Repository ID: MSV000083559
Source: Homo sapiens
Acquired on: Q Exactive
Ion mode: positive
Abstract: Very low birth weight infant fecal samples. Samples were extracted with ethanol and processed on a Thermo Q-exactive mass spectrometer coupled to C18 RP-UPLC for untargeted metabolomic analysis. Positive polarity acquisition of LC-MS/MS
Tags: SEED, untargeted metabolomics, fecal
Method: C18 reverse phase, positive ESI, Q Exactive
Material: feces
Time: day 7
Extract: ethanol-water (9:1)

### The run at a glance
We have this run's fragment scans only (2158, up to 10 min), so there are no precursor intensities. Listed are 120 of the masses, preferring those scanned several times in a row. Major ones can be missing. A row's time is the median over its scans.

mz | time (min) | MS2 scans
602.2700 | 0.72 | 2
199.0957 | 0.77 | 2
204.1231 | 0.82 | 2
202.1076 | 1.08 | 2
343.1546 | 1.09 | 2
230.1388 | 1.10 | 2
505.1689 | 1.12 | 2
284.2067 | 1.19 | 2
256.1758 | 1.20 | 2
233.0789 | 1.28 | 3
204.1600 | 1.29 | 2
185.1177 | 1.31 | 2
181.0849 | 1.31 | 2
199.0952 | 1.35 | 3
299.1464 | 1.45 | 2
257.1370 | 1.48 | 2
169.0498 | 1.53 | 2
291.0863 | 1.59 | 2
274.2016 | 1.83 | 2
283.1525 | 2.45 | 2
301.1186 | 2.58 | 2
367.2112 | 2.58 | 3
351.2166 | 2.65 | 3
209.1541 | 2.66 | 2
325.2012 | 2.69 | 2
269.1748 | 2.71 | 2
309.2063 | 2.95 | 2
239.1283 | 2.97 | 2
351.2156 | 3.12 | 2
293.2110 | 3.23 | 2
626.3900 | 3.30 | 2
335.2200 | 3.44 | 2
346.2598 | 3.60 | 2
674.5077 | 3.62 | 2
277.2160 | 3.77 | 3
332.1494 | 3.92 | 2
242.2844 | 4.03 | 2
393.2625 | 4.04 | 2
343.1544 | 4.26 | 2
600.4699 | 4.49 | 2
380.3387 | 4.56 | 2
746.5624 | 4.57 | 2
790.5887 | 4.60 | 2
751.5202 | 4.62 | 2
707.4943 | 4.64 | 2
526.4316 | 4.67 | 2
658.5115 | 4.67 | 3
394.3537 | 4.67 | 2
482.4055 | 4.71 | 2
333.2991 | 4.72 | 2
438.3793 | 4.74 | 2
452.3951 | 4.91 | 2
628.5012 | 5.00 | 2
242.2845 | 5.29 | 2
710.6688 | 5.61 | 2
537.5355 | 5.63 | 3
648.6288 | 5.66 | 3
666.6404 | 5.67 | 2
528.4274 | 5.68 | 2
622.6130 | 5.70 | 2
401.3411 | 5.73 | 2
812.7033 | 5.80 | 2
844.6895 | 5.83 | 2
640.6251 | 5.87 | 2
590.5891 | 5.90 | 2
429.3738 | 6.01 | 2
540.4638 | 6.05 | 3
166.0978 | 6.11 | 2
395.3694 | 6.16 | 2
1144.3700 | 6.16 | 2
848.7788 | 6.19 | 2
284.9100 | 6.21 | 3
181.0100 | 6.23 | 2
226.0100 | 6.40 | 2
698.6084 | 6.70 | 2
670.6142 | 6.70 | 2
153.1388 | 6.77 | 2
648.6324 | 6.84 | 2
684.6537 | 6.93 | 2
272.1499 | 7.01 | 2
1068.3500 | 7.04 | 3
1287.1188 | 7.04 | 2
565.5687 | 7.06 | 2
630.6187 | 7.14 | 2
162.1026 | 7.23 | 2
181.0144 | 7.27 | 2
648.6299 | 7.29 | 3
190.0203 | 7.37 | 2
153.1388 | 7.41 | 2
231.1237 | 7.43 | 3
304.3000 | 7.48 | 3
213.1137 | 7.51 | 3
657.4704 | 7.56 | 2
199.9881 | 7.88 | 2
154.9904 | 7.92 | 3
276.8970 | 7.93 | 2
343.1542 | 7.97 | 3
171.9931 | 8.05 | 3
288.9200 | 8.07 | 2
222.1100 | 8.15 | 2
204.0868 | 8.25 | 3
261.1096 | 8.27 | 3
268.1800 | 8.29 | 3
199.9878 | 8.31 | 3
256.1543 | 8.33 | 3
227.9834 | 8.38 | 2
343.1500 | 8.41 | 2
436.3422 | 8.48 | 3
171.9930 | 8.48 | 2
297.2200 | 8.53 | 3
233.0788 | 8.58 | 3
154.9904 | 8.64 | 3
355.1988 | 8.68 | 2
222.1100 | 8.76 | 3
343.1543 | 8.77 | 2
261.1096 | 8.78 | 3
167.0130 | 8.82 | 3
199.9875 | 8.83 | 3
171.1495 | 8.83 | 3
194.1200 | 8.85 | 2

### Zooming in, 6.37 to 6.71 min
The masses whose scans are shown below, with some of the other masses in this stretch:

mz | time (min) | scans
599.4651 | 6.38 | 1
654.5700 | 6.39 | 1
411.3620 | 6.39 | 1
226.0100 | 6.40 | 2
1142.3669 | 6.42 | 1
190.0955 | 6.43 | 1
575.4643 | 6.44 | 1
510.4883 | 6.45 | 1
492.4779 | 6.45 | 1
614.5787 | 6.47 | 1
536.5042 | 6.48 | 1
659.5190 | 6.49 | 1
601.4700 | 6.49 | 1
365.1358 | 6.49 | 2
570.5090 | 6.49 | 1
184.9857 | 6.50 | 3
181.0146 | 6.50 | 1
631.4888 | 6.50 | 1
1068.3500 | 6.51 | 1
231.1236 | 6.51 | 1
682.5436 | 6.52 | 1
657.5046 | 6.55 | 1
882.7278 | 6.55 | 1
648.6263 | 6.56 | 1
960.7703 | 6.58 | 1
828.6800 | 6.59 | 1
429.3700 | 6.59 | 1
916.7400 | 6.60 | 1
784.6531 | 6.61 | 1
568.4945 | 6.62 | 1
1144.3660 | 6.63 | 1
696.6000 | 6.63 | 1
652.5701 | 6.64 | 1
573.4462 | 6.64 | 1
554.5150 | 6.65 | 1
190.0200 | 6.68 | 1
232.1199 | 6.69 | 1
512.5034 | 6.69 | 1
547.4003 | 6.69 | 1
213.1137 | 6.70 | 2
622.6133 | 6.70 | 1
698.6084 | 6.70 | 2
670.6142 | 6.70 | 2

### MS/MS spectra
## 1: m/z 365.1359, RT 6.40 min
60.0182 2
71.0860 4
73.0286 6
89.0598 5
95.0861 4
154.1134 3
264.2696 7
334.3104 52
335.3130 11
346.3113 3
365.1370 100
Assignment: Best ion formula, uncertain: C20H22NaO5+. This scan alone may not settle the call.

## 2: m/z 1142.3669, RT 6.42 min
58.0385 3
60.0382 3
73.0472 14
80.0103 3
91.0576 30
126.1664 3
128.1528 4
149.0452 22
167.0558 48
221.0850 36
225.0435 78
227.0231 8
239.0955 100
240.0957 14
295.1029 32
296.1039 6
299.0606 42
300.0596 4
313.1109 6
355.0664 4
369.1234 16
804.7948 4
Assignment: Likely siloxane background ion.

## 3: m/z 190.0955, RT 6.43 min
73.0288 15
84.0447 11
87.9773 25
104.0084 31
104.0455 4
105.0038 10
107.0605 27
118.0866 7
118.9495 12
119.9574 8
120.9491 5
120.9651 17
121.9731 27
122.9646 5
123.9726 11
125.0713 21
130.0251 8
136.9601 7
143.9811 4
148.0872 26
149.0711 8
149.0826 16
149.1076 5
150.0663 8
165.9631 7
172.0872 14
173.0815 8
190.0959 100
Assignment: Fragments with one fitting formula: 118.0866 C5H12NO2+, 107.0605 C6H7N2+, 84.0447 C4H6NO+. Possible markers: 84.0447 (glutamate or glutamine fragment).

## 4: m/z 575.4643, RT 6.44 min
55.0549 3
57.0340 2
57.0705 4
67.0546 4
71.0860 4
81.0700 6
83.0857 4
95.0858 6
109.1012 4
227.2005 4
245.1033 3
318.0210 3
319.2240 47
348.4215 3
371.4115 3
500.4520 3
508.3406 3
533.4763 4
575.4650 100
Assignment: Likely formula C34H64O5 ([M+Na]+, ion C34H64NaO5+). Another ion of the same compound would help confirm this.

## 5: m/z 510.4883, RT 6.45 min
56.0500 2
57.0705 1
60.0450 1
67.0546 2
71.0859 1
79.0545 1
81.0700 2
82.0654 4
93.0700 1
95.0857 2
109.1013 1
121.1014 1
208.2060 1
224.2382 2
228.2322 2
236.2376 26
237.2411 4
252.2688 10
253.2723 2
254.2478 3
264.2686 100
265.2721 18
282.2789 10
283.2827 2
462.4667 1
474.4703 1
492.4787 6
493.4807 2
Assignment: The fragments point to ceramide: Cer 18:1;O2/14:0, C32H63NO3, [M+H]+. Double-bond positions are not determined.

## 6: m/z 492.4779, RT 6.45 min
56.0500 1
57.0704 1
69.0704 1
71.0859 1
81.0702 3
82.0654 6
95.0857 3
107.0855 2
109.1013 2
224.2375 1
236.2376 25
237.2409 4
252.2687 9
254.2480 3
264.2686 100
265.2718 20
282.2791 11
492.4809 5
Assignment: Elutes with scan 5, and together they fit one molecule, C32H63NO3, as [M+H]+ there and [M+H-H2O]+ here. Level 3: Cer 18:1;O2/14:0 | C32H63NO3 | [M+H-H2O]+.

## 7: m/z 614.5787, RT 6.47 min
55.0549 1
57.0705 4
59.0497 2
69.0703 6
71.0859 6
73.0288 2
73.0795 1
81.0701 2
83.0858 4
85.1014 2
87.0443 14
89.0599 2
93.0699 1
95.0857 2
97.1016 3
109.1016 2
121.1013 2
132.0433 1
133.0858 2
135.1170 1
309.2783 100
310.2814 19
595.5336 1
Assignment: Fragments with one fitting formula: 87.0443 C4H7O2+, 71.0859 C5H11+, 69.0703 C5H9+.

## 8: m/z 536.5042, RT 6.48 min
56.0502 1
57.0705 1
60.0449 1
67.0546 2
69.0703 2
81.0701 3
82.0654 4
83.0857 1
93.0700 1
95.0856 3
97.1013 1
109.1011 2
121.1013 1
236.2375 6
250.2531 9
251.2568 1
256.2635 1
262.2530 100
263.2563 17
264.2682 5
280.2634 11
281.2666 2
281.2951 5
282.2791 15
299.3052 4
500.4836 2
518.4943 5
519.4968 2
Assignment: A weak lead: Cer 34:2;O2, C34H65NO3, [M+H]+.

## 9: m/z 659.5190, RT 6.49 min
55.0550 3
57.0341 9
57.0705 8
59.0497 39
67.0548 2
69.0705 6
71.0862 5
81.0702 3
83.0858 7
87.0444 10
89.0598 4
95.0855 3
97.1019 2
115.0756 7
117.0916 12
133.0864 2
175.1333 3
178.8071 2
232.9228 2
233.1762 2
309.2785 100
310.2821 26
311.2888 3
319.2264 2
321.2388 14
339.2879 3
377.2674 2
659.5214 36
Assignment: Fragments with one fitting formula: 117.0916 C6H13O2+, 87.0444 C4H7O2+, 59.0497 C3H7O+, 57.0705 C4H9+, 57.0341 C3H5O+.

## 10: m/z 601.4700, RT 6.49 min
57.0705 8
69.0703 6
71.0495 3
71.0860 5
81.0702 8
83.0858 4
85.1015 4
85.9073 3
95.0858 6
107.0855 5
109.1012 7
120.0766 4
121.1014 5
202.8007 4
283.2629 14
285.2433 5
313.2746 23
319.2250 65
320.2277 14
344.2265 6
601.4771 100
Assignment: Fragments with one fitting formula: 109.1012 C8H13+, 95.0858 C7H11+, 81.0702 C6H9+, 69.0703 C5H9+, 57.0705 C4H9+.

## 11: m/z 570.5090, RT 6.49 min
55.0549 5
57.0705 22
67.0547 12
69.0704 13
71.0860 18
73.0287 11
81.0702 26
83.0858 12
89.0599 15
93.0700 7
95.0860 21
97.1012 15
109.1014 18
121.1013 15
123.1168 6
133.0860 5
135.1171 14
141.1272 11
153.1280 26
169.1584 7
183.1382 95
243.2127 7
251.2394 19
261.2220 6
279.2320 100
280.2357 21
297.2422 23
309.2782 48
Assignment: Comes out with scan 4, and the two masses fit one molecule, C34H64O5, as [M+Na]+ there and [M+NH4]+ here. That would make the ion C34H68NO5+.

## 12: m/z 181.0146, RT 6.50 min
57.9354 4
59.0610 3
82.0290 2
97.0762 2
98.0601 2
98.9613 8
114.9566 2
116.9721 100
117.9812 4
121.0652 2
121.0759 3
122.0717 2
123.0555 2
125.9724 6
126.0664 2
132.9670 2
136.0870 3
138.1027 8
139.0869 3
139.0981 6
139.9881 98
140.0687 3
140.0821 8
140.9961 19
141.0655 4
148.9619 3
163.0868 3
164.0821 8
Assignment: Reads as nickel adduct ion (NiC6H9N3+).

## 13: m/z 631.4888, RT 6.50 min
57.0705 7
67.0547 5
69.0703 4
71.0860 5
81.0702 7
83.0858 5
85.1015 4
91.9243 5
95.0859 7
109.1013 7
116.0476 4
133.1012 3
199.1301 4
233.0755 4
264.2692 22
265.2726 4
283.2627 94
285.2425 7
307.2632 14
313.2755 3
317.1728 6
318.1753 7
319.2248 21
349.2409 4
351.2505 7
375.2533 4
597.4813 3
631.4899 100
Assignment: Best ion formula, uncertain: C37H68NaO6+.

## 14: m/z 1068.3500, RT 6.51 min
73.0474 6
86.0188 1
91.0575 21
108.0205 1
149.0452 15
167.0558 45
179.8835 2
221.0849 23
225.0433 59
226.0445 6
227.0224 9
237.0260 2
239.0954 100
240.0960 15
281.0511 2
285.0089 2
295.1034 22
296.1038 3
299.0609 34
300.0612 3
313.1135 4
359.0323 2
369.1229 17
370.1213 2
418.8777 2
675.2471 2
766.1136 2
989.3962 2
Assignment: Likely siloxane background ion.

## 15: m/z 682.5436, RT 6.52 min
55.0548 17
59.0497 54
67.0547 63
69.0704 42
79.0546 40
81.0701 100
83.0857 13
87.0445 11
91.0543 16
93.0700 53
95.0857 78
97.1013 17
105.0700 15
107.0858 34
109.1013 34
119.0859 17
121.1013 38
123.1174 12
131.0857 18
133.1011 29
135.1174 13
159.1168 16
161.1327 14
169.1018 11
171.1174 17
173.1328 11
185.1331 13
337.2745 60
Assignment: Likely formula C43H68O5 ([M+NH4]+, ion C43H72NO5+).

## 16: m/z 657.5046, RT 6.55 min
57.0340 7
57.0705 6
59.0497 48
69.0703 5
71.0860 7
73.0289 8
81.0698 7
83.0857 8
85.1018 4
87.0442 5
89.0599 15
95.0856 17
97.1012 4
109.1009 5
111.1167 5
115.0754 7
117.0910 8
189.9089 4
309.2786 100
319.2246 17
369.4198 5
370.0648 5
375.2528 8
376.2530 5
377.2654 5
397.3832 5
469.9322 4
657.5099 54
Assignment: Best ion formula, uncertain: C39H70NaO6+.

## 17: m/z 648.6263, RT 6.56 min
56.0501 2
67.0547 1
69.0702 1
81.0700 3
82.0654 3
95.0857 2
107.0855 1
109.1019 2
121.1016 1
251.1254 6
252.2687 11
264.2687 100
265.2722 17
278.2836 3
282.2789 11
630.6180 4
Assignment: [M+H]+ of Cer 18:1;O2/24:1, C42H81NO3 (rule-based lipid annotation). Double-bond positions are not determined.

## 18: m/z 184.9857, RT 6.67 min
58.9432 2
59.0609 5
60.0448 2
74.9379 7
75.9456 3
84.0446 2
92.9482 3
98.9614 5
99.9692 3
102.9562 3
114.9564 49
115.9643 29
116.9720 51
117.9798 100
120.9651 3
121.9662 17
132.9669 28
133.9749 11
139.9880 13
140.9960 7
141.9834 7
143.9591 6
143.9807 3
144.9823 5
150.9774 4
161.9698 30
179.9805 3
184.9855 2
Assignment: Likely inorganic or metal-containing ion.

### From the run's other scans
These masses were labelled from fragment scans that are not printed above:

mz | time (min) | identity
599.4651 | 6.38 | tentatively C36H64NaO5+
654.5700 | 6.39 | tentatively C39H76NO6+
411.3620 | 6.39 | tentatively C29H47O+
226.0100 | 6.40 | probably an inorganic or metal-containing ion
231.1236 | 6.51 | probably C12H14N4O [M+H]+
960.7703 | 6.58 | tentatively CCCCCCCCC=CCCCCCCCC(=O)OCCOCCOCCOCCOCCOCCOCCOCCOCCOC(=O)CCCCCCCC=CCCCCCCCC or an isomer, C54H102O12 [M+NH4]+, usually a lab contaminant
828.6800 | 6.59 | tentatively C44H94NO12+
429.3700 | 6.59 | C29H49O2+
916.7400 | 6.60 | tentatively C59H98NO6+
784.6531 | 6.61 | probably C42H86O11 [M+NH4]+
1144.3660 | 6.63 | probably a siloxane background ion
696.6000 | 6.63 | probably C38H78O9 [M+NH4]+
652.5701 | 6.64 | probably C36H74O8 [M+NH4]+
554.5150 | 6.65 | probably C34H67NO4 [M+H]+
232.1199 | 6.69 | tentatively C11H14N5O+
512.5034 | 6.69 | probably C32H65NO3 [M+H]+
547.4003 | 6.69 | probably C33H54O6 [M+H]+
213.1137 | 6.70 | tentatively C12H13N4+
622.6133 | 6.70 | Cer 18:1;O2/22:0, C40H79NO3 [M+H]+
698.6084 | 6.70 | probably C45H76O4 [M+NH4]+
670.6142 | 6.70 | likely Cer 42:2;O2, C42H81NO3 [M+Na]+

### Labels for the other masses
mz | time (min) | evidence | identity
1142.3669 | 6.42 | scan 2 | probably a siloxane background ion
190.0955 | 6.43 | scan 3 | no label
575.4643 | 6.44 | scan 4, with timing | probably [M+Na]+ of the molecule that gives 570.5090 (C34H64O5)
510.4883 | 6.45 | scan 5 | Cer 18:1;O2/14:0, C32H63NO3 [M+H]+
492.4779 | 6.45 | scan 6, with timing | probably [M+H-H2O]+ of the molecule that gives 510.4883 (Cer 18:1;O2/14:0)
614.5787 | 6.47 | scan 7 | no label
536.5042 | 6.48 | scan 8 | tentatively Cer 34:2;O2, C34H65NO3 [M+H]+
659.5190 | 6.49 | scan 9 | no label
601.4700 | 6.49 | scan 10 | no label
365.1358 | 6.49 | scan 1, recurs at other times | tentatively C20H22NaO5+ (perhaps background, or a peak's tail)
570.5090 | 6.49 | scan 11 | probably C34H64O5 [M+NH4]+
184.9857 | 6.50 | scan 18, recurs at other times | probably an inorganic or metal-containing ion (perhaps background, or a peak's tail)
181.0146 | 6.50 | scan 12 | probably a nickel adduct ion
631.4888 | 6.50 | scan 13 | tentatively C37H68NaO6+
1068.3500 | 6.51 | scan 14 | probably a siloxane background ion
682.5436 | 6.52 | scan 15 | probably C43H68O5 [M+NH4]+
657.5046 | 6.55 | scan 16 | tentatively C39H70NaO6+
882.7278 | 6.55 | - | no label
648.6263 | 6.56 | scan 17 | Cer 18:1;O2/24:1, C42H81NO3 [M+H]+
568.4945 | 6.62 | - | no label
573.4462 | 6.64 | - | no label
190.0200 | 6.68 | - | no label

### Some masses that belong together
- At 6.45 min, 2 masses probably come from one molecule, Cer 18:1;O2/14:0 (C32H63NO3): 510.4883 [M+H]+ and 492.4779 [M+H-H2O]+.
- At 6.49 min, 2 masses probably come from one molecule, C34H64O5: 570.5090 [M+NH4]+ and 575.4643 [M+Na]+.